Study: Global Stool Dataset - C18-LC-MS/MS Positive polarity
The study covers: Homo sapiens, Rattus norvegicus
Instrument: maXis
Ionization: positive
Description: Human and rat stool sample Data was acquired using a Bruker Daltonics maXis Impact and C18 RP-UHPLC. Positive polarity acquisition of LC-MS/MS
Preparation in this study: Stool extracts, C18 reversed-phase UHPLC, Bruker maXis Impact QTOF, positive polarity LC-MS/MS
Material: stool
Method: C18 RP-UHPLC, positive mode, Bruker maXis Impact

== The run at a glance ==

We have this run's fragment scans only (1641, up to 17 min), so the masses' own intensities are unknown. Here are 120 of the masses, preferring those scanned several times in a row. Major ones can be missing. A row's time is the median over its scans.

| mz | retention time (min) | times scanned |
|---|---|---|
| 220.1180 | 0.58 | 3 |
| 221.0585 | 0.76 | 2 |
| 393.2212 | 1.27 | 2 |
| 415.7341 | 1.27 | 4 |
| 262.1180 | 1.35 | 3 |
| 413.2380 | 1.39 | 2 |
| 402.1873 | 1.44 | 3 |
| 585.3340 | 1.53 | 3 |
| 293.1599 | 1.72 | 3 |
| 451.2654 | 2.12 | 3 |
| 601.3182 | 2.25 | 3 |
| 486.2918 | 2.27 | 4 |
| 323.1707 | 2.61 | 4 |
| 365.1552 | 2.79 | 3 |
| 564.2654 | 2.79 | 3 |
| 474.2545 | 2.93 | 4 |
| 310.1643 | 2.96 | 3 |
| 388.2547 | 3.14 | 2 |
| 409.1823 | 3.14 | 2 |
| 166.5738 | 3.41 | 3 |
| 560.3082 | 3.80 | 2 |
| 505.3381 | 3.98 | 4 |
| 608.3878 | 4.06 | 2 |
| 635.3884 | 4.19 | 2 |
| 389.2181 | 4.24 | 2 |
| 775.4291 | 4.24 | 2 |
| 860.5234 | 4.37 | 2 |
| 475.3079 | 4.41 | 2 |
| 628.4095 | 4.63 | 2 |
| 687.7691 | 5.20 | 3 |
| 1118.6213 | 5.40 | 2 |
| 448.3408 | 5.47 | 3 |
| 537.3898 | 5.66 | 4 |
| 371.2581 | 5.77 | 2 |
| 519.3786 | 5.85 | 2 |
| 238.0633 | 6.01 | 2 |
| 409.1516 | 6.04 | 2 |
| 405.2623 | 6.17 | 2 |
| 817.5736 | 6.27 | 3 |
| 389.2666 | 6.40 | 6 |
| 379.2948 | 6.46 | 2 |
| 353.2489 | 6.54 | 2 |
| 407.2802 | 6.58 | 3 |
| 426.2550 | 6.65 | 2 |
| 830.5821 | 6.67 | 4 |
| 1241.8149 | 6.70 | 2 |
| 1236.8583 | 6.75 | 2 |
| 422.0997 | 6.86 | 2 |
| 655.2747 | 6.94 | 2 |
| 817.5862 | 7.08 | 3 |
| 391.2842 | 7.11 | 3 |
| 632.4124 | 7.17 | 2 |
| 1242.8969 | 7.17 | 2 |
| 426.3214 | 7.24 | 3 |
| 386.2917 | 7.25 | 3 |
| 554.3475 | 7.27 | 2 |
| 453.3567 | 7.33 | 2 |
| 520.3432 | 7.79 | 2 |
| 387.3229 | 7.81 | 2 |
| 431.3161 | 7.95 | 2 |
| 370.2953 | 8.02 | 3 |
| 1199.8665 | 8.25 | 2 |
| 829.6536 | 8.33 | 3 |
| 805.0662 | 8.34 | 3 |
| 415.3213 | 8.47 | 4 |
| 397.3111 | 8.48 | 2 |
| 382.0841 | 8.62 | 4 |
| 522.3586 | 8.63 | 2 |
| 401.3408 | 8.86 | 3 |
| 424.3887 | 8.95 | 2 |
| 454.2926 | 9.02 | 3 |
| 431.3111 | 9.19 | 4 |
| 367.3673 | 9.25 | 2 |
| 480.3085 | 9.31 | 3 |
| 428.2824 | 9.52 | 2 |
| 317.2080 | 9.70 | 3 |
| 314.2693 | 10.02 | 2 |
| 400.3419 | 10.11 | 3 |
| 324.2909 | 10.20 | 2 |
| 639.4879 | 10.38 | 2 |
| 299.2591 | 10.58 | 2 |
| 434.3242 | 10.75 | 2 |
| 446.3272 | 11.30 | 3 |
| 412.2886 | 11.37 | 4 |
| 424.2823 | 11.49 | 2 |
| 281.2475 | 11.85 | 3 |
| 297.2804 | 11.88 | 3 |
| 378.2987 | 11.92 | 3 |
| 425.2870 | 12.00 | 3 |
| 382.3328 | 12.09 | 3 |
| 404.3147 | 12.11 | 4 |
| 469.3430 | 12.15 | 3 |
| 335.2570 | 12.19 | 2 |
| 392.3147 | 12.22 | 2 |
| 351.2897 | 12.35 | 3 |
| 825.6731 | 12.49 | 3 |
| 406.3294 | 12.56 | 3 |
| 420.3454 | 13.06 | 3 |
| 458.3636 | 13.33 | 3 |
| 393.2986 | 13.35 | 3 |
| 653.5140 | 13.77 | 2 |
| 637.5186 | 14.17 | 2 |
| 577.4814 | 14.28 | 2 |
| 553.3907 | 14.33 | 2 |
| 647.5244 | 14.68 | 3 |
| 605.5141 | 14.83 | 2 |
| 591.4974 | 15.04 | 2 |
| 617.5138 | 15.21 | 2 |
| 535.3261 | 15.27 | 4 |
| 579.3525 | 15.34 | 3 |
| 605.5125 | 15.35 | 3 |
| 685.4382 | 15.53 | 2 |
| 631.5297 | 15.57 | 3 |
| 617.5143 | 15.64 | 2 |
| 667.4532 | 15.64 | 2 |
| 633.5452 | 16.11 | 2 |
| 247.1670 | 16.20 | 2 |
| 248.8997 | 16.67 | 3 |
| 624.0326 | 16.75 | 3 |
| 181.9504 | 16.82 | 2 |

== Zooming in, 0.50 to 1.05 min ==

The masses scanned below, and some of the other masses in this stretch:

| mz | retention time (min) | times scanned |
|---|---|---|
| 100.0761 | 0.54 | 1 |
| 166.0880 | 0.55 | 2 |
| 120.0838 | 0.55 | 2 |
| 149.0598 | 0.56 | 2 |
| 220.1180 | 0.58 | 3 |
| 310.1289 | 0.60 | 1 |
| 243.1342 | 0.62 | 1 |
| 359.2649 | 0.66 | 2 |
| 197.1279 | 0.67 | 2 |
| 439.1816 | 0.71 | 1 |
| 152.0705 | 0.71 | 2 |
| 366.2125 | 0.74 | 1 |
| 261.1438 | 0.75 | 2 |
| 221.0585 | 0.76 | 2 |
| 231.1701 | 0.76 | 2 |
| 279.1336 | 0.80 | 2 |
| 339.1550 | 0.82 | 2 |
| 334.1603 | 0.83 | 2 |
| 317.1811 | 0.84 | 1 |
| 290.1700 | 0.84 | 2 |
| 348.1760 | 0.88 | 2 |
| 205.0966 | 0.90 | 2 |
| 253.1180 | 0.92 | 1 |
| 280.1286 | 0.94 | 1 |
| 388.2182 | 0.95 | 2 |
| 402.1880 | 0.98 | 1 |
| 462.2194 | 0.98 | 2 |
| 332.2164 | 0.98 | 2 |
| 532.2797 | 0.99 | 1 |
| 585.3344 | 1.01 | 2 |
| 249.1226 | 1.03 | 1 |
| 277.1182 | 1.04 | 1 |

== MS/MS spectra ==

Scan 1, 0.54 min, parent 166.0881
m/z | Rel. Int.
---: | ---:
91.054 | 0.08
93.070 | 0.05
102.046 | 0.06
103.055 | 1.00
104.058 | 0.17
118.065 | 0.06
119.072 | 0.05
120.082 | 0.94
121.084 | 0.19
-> Losses from the precursor: CH2O2 to 120.082. Low-mass fragments fit 118.065 C8H8N+, 91.054 C7H7+.

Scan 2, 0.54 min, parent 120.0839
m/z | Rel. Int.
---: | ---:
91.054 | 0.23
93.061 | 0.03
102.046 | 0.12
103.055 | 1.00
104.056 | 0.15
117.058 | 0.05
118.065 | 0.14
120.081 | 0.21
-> No confident match or formula.

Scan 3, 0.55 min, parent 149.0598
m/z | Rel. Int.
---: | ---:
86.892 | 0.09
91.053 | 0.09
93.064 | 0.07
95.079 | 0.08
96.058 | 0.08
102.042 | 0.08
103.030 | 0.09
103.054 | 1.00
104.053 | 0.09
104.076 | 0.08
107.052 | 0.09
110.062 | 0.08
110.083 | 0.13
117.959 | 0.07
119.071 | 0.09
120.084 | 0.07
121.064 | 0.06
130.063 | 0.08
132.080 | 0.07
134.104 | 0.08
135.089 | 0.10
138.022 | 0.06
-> Ion C9H9O2+, likely [M+H]+ of C9H8O2; structure open.
Possible structures for C9H8O2 [M+H]+ (probability): 0.38 Cinnamic acid, O=C(O)C=Cc1ccccc1 | 0.62 something else
Assigned peaks: 91.053 = C7H7+ (loss of C2H2O2) | 103.054 = C8H7+ (loss of CH2O2) | 121.064 = C8H9O+ (loss of CO)

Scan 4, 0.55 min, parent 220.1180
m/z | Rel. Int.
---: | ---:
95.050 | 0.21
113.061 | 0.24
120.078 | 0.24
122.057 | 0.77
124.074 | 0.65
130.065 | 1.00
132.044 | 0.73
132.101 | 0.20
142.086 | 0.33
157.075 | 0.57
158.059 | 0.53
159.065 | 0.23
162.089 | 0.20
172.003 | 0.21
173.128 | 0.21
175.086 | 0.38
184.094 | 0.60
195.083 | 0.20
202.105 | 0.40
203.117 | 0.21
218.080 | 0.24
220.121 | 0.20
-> Tentative composition C9H18NO5+.

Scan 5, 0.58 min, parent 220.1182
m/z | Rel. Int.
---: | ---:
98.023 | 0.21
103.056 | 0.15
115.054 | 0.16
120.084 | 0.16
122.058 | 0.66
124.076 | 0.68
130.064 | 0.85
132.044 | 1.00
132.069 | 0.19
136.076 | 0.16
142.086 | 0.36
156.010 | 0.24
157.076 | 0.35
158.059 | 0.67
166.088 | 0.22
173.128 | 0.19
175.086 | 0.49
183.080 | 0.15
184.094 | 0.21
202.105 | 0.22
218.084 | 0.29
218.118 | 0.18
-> The ion is C9H18NO5+. A better scan would help confirm this.

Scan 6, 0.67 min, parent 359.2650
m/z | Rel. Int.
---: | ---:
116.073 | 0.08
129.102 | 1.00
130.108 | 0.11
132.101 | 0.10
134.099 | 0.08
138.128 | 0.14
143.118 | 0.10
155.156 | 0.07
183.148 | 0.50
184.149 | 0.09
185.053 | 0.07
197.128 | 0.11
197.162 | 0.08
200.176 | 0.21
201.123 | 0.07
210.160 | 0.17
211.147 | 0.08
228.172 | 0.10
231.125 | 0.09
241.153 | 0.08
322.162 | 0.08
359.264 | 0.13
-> Tentative composition C17H35N4O4+.
Possible structures for C17H34N4O4 [M+H]+ (probability): 0.26 Lys-Val-Leu, CC(C)CC(NC(=O)C(NC(=O)C(N)CCCCN)C(C)C)C(=O)O | 0.12 Val-Lys-Leu, CC(C)CC(NC(=O)C(CCCCN)NC(=O)C(N)C(C)C)C(=O)O | 0.10 Lys-Val-Ile, CCC(C)C(NC(=O)C(NC(=O)C(N)CCCCN)C(C)C)C(=O)O | 0.04 Val-Lys-Ile, CCC(C)C(NC(=O)C(CCCCN)NC(=O)C(N)C(C)C)C(=O)O | 0.48 something else
Assigned peaks: 129.102 = C6H13N2O+ | 132.101 = C6H14NO2+ | 138.128 = C9H16N+ | 143.118 = C7H15N2O+ | 183.148 = C10H19N2O+ | 197.128 = C10H17N2O2+ | 200.176 = C10H22N3O+ | 201.123 = C9H17N2O3+ | 210.160 = C11H20N3O+ | 241.153 = C12H21N2O3+ | 359.264 = C17H35N4O4+ precursor

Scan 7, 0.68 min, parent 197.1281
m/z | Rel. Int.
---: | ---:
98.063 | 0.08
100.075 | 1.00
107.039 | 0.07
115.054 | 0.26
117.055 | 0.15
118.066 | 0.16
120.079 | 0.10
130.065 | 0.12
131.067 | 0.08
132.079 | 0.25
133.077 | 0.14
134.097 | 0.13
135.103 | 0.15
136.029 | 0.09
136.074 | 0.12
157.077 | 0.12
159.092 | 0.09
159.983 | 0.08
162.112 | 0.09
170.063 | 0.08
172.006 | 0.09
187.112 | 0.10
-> Tentative composition C10H17N2O2+. May be an in-source fragment.
Assigned peaks: 100.075 = C5H10NO+ (loss of C5H7NO) | 115.054 = C9H7+ | 118.066 = C8H8N+ | 130.065 = C9H8N+ | 133.077 = C8H9N2+ | 134.097 = C9H12N+ (loss of CH5NO2)

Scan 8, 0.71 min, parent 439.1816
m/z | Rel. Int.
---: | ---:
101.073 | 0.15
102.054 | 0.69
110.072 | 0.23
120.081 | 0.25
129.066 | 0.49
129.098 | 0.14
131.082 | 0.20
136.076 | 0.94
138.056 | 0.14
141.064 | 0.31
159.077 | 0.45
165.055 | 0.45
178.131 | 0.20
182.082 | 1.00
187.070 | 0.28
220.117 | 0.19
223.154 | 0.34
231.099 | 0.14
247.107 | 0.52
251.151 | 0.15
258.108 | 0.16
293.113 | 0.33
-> Tentative composition C19H27N4O8+.
Possible structures for C19H26N4O8 [M+H]+ (probability): 0.07 Glu-Gln-Tyr, NC(=O)CCC(NC(=O)C(N)CCC(=O)O)C(=O)NC(Cc1ccc(O)cc1)C(=O)O | 0.06 CC(NC(=O)CNC(=O)C(N)CCC(=O)O)C(=O)NC(Cc1ccc(O)cc1)C(=O)O (in silico) | 0.04 Gln-Glu-Tyr, NC(=O)CCC(N)C(=O)NC(CCC(=O)O)C(=O)NC(Cc1ccc(O)cc1)C(=O)O | 0.83 something else
Assigned peaks: 102.054 = C4H8NO2+ | 110.072 = C5H8N3+ | 120.081 = C8H10N+ | 129.066 = C5H9N2O2+ | 131.082 = C5H11N2O2+ | 136.076 = C8H10NO+ | 138.056 = C7H8NO2+ | 159.077 = C6H11N2O3+ | 165.055 = C9H9O3+ | 182.082 = C9H12NO3+ | 187.070 = C7H11N2O4+ | 220.117 = C9H18NO5+ | 247.107 = C13H15N2O3+ | 258.108 = C10H16N3O5+ | 293.113 = C14H17N2O5+

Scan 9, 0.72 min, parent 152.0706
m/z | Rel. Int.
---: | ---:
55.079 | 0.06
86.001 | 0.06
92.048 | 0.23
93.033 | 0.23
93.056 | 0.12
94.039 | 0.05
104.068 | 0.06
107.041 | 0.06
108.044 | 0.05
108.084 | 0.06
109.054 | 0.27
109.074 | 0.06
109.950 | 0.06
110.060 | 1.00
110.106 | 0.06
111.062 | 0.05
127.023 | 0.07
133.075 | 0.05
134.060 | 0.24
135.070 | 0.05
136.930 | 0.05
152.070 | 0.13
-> Ion C8H10NO2+, likely [M+H]+ of C8H9NO2; structure open. A better scan would help confirm this.
Possible structures for C8H9NO2 [M+H]+ (probability): 0.07 N-[(E)-2-(furan-3-yl)ethenyl]acetamide, CC(=O)NC=Cc1ccoc1 | 0.04 Acetaminophen, CC(=O)Nc1ccc(O)cc1 | 0.89 something else
Assigned peaks: 92.048 = C6H6N+ (loss of C2H4O2) | 93.033 = C6H5O+ (loss of C2H5NO) | 108.044 = C6H6NO+ (loss of C2H4O) | 110.060 = C6H8NO+ (loss of C2H2O) | 134.060 = C8H8NO+ (loss of H2O) | 152.070 = C8H10NO2+ precursor

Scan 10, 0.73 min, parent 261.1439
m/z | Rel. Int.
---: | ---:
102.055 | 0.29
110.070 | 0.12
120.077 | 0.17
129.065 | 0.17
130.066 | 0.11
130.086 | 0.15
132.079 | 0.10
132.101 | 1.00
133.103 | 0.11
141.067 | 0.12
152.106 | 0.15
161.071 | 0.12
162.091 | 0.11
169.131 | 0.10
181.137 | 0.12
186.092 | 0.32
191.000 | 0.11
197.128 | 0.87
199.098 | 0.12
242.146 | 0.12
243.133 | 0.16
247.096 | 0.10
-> Tentative composition C11H21N2O5+.
Assigned peaks: 102.055 = C4H8NO2+ | 129.065 = C5H9N2O2+ | 130.066 = C9H8N+ | 130.086 = C6H12NO2+ | 132.079 = C9H10N+ | 132.101 = C6H14NO2+ | 141.067 = C6H9N2O2+ | 152.106 = C9H14NO+ | 161.071 = C9H9N2O+ | 162.091 = C10H12NO+ | 197.128 = C10H17N2O2+ (loss of CH2O2 + H2O) | 243.133 = C11H19N2O4+ (loss of H2O)

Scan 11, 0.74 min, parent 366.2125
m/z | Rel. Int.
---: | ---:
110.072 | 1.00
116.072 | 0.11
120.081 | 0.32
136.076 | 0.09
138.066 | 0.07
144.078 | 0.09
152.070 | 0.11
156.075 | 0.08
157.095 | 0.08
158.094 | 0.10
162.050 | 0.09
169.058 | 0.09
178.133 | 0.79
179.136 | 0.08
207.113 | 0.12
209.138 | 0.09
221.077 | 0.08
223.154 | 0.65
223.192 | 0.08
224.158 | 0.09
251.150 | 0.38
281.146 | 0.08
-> [M+H]+ of C17H27N5O4; a weak lead is CC(C)CC(NC(=O)C(N)Cc1cnc[nH]1)C(=O)N1CCCC1C(=O)O or something close to it. Likely class: Carboxylic acids and derivatives. A better scan would help confirm this.
Possible structures for C17H27N5O4 [M+H]+ (probability): 0.36 CC(C)CC(NC(=O)C(N)Cc1cnc[nH]1)C(=O)N1CCCC1C(=O)O | 0.13 CCC(C)C(NC(=O)C(N)Cc1cnc[nH]1)C(=O)N1CCCC1C(=O)O | 0.51 something else
Assigned peaks: 110.072 = C5H8N3+ | 120.081 = C8H10N+ | 136.076 = C8H10NO+ | 138.066 = C6H8N3O+ | 152.070 = C8H10NO2+ | 162.050 = C4H8N3O4+ | 178.133 = C10H16N3+ | 207.113 = C11H15N2O2+ | 223.154 = C11H19N4O+ | 223.192 = C12H23N4+ | 251.150 = C12H19N4O2+

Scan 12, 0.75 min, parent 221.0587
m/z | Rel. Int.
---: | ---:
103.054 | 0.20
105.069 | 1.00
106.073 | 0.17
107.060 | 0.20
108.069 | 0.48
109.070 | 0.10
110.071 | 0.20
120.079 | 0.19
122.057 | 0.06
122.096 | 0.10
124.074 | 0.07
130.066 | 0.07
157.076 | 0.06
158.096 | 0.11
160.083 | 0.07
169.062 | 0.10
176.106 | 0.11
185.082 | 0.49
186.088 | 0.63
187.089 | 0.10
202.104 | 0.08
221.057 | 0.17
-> Ion C10H10ClN4+, likely [M+H]+ of C10H9ClN4; structure open. A better scan would help confirm this.
Assigned peaks: 103.054 = C8H7+ | 105.069 = C8H9+ | 107.060 = C6H7N2+ | 110.071 = C5H8N3+ | 120.079 = C8H10N+ | 157.076 = C10H9N2+ (loss of HClN2) | 185.082 = C10H9N4+ (loss of HCl) | 221.057 = C10H10ClN4+ precursor

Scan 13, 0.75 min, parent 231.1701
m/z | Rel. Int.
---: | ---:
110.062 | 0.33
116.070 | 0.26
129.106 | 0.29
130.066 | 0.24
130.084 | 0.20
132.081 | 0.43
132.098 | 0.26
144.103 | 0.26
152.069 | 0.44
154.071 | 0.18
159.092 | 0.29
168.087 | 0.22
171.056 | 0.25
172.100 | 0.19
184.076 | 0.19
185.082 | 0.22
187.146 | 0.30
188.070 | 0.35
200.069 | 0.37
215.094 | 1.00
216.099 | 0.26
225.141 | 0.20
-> Tentative composition C11H23N2O3+. A better scan would help confirm this. Some main peaks are unassigned, so the spectrum may be mixed.

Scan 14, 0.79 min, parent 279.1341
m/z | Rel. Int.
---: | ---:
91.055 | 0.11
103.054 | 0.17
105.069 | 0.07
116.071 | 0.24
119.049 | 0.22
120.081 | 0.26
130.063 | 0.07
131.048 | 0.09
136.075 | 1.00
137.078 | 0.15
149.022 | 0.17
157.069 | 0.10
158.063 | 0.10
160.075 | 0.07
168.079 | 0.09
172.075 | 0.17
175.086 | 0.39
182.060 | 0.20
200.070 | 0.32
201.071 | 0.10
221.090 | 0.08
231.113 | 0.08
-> Ion C14H19N2O4+, likely [M+H]+ of C14H18N2O4; structure open. Likely class: Carboxylic acids and derivatives. A better scan would help confirm this.
Assigned peaks: 91.055 = C7H7+ | 103.054 = C8H7+ | 105.069 = C8H9+ | 116.071 = C5H10NO2+ | 119.049 = C8H7O+ | 120.081 = C8H10N+ | 131.048 = C9H7O+ | 136.075 = C8H10NO+ | 149.022 = C8H5O3+ | 160.075 = C10H10NO+ | 172.075 = C11H10NO+ | 175.086 = C10H11N2O+ | 182.060 = C12H8NO+ | 200.070 = C12H10NO2+ | 221.090 = C11H13N2O3+ (loss of C3H6O) | 231.113 = C13H15N2O2+ (loss of CH4O2)

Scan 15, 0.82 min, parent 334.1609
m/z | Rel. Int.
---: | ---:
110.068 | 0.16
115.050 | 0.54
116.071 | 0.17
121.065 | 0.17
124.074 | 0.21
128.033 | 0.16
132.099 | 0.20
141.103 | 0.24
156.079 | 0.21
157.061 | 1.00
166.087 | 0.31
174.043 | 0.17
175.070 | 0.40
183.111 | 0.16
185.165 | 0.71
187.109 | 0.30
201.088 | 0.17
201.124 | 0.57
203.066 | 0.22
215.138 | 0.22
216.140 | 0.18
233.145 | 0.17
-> Tentative composition C13H24N3O7+.
Possible structures for C13H23N3O7 [M+H]+ (probability): 0.20 Ser-Asp-Leu, CC(C)CC(NC(=O)C(CC(=O)O)NC(=O)C(N)CO)C(=O)O | 0.07 Ser-Asp-Ile, CCC(C)C(NC(=O)C(CC(=O)O)NC(=O)C(N)CO)C(=O)O | 0.05 Ile-Asp-Ser, CCC(C)C(N)C(=O)NC(CC(=O)O)C(=O)NC(CO)C(=O)O | 0.68 something else
Assigned peaks: 115.050 = C4H7N2O2+ | 116.071 = C5H10NO2+ | 121.065 = C8H9O+ | 124.074 = C7H10NO+ | 128.033 = C5H6NO3+ | 141.103 = C7H13N2O+ | 156.079 = C11H10N+ | 157.061 = C6H9N2O3+ | 166.087 = C9H12NO2+ | 175.070 = C6H11N2O4+ | 183.111 = C9H15N2O2+ | 185.165 = C10H21N2O+ | 187.109 = C8H15N2O3+ | 201.088 = C8H13N2O4+ | 201.124 = C9H17N2O3+ | 203.066 = C7H11N2O5+ | 215.138 = C10H19N2O3+

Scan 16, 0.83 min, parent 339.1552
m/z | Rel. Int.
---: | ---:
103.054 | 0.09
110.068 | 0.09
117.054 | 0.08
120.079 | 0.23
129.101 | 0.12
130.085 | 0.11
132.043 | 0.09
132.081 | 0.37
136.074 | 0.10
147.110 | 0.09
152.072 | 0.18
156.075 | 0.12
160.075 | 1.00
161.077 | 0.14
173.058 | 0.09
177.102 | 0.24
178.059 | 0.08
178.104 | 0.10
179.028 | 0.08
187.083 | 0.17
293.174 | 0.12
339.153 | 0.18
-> Losses from the precursor: C6H10O5 to 177.102, C8H13NO5 to 136.074. Low-mass fragments fit 132.081 C9H10N+, 117.054 C5H9O3+, 103.054 C8H7+.

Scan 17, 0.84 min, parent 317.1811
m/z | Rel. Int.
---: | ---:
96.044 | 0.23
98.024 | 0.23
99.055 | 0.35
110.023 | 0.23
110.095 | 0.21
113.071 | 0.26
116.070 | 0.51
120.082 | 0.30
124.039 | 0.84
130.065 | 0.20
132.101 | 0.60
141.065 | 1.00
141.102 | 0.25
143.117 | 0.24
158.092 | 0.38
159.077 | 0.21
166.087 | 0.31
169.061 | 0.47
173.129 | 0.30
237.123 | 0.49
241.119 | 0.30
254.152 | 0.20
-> Low-mass fragments fit 130.065 C9H8N+, 120.082 C8H10N+, 116.070 C5H10NO2+, 113.071 C5H9N2O+, 99.055 C4H7N2O+, 98.024 C4H4NO2+. Commonly read as 130.065 (indole methylene), 120.082 (phenylalanine immonium), though other structures fit.

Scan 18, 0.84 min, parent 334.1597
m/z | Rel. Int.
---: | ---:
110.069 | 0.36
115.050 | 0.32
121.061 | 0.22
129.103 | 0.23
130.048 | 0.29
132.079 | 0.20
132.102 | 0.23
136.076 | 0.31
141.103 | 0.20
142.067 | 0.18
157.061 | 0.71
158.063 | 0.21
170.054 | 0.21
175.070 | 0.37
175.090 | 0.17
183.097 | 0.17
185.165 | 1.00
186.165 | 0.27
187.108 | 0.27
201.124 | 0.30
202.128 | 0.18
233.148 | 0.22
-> Low-mass fragments fit 170.054 C6H8N3O3+.

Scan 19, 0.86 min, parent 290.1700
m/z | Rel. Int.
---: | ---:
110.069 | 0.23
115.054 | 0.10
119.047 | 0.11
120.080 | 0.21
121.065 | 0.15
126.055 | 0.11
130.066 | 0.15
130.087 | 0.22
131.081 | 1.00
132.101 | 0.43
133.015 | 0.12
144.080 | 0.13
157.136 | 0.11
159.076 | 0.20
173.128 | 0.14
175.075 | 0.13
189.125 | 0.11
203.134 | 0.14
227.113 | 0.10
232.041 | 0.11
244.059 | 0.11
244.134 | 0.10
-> Low-mass fragments fit 131.081 C5H11N2O2+, 130.087 C6H12NO2+, 130.066 C9H8N+. Ranked ion formulas (unconfirmed): C12H24N3O5+ 0.14.

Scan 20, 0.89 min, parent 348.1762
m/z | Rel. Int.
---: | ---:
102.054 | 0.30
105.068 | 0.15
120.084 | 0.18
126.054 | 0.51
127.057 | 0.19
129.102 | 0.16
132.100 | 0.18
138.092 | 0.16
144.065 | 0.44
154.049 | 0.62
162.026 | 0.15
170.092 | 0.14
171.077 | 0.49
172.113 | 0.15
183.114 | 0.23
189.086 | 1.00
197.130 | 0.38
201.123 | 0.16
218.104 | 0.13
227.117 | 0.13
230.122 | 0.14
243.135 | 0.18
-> Ion C14H26N3O7+, likely [M+H]+ of C14H25N3O7; structure open.
Possible structures for C14H25N3O7 [M+H]+ (probability): 0.12 Ser-Glu-Leu, CC(C)CC(NC(=O)C(CCC(=O)O)NC(=O)C(N)CO)C(=O)O | 0.10 Ser-Glu-Ile, CCC(C)C(NC(=O)C(CCC(=O)O)NC(=O)C(N)CO)C(=O)O | 0.78 something else
Assigned peaks: 102.054 = C4H8NO2+ | 126.054 = C6H8NO2+ | 129.102 = C6H13N2O+ | 132.100 = C6H14NO2+ | 138.092 = C8H12NO+ | 144.065 = C6H10NO3+ | 154.049 = C7H8NO3+ | 170.092 = C7H12N3O2+ | 171.077 = C7H11N2O3+ | 172.113 = C12H14N+ | 183.114 = C9H15N2O2+ | 189.086 = C7H13N2O4+ | 197.130 = C10H17N2O2+ | 201.123 = C9H17N2O3+ | 218.104 = C9H16NO5+ | 243.135 = C11H19N2O4+

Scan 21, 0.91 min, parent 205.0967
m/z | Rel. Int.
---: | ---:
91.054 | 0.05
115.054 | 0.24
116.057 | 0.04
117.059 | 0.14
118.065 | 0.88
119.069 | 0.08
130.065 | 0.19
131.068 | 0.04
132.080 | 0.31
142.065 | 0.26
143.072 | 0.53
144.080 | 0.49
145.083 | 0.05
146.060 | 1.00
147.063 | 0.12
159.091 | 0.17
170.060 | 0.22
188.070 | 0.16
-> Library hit: Tryptophan; C11H12N2O2; [M+H]+; NC(Cc1c[nH]c2ccccc12)C(=O)O. No standard was run, so an isomer is possible. Class: Organoheterocyclic compounds / Indoles and derivatives.
Assigned peaks: 91.054 = C7H7+ | 115.054 = C9H7+ (loss of C2H6N2O2) | 118.065 = C8H8N+ from *c1c[nH]c2ccccc12 | 130.065 = C9H8N+ indolylmethyl (quinolinium) | 132.080 = C9H10N+ from *Cc1c[nH]c2ccccc12 | 142.065 = C10H8N+ (loss of CH5NO2) | 144.080 = C10H10N+ (loss of CH3NO2) | 146.060 = C9H8NO+ (loss of C2H5NO) | 159.091 = C10H11N2+ tryptophan immonium | 170.060 = C11H8NO+ (loss of H2O + NH3) | 188.070 = C11H10NO2+ (loss of NH3)

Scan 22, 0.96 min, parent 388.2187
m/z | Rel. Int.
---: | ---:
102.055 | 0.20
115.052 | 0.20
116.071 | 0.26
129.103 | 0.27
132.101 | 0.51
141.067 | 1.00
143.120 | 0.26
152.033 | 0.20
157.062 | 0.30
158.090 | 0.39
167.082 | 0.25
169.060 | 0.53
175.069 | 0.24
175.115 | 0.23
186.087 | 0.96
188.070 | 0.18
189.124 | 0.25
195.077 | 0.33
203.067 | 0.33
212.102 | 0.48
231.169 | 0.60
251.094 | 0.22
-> Ion C16H30N5O6+, likely [M+H]+ of C16H29N5O6; structure open. A better scan would help confirm this.
Assigned peaks: 102.055 = C4H8NO2+ | 116.071 = C5H10NO2+ | 129.103 = C6H13N2O+ | 132.101 = C6H14NO2+ | 141.067 = C6H9N2O2+ | 152.033 = C7H6NO3+ | 167.082 = C8H11N2O2+ | 169.060 = C7H9N2O3+ | 186.087 = C7H12N3O3+ | 188.070 = C11H10NO2+ | 189.124 = C8H17N2O3+ | 195.077 = C9H11N2O3+ | 203.067 = C7H11N2O5+ | 212.102 = C9H14N3O3+ | 231.169 = C11H23N2O3+

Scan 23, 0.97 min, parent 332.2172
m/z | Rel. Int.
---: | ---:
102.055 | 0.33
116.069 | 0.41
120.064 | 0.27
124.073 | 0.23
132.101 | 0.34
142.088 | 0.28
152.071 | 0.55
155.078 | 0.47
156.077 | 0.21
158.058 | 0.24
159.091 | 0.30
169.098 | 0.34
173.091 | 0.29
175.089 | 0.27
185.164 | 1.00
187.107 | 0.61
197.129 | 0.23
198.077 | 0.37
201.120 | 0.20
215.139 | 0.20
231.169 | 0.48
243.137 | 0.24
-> Tentative composition C15H30N3O5+. A better scan would help confirm this.
Assigned peaks: 102.055 = C4H8NO2+ | 116.069 = C5H10NO2+ | 120.064 = C4H10NO3+ | 132.101 = C6H14NO2+ | 152.071 = C8H10NO2+ | 156.077 = C6H10N3O2+ | 159.091 = C10H11N2+ | 169.098 = C8H13N2O2+ | 173.091 = C7H13N2O3+ | 185.164 = C10H21N2O+ | 187.107 = C8H15N2O3+ | 197.129 = C10H17N2O2+ | 215.139 = C10H19N2O3+ | 231.169 = C11H23N2O3+

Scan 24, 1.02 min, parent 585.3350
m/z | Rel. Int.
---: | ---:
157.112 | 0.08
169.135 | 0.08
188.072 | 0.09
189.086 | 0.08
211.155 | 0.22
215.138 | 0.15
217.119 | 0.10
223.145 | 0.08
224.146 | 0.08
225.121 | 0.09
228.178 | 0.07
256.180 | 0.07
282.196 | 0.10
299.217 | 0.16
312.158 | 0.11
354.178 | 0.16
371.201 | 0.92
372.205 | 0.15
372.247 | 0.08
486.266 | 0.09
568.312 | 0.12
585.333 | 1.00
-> Ion C25H45N8O8+, likely [M+H]+ of C25H44N8O8; structure open. Likely class: Polypeptides. A better scan would help confirm this.
Possible structures for C25H44N8O8 [M+H]+ (probability): 0.15 CC(C)C(NC(=O)C1CCCN1C(=O)C(CC(=O)O)NC(=O)C(NC(=O)C(N)CCCNC(=N)N)C(C)C)C(=O)O (in silico) | 0.85 something else
Assigned peaks: 169.135 = C9H17N2O+ | 188.072 = C11H10NO2+ | 211.155 = C10H19N4O+ | 223.145 = C12H19N2O2+ | 256.180 = C16H22N3+ | 282.196 = C18H24N3+ | 299.217 = C13H27N6O2+ | 354.178 = C15H24N5O5+ | 486.266 = C20H36N7O7+ (loss of C5H9NO) | 568.312 = C25H42N7O8+ (loss of NH3) | 585.333 = C25H45N8O8+ precursor

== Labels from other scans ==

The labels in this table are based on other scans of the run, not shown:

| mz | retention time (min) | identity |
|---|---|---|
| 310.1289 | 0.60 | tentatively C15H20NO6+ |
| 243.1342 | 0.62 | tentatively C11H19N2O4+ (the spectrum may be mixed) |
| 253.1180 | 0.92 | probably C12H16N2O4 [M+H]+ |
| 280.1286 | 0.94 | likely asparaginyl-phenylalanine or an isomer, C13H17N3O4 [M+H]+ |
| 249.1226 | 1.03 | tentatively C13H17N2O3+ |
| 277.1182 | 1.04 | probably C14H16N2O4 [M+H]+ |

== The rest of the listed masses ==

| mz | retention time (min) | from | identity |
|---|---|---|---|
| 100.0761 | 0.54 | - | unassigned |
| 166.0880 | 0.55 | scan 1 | unassigned |
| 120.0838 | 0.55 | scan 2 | unassigned |
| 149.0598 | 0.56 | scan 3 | probably C9H8O2 [M+H]+ |
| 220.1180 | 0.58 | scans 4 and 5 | tentatively C9H18NO5+ |
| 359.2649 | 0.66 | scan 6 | tentatively C17H35N4O4+ |
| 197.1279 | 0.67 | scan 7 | tentatively C10H17N2O2+ |
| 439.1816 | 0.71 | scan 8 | tentatively C19H27N4O8+ |
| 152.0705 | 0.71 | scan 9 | probably C8H9NO2 [M+H]+ |
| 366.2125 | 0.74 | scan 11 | tentatively CC(C)CC(NC(=O)C(N)Cc1cnc[nH]1)C(=O)N1CCCC1C(=O)O or an isomer, C17H27N5O4 [M+H]+ |
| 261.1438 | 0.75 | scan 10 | tentatively C11H21N2O5+ |
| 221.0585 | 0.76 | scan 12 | probably C10H9ClN4 [M+H]+ |
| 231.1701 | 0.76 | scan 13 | tentatively C11H23N2O3+ (the spectrum may be mixed) |
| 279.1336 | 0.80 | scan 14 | probably C14H18N2O4 [M+H]+ |
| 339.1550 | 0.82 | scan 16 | unassigned |
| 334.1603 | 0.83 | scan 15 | tentatively C13H24N3O7+ |
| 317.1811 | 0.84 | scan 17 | unassigned |
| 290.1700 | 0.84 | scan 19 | unassigned |
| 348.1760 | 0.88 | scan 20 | probably C14H25N3O7 [M+H]+ |
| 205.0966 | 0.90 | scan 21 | putatively Tryptophan, C11H12N2O2 [M+H]+ |
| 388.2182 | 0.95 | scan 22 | probably C16H29N5O6 [M+H]+ |
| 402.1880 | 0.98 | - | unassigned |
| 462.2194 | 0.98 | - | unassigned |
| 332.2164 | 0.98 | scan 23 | tentatively C15H30N3O5+ |
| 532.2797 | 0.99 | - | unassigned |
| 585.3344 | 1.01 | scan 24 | probably C25H44N8O8 [M+H]+ |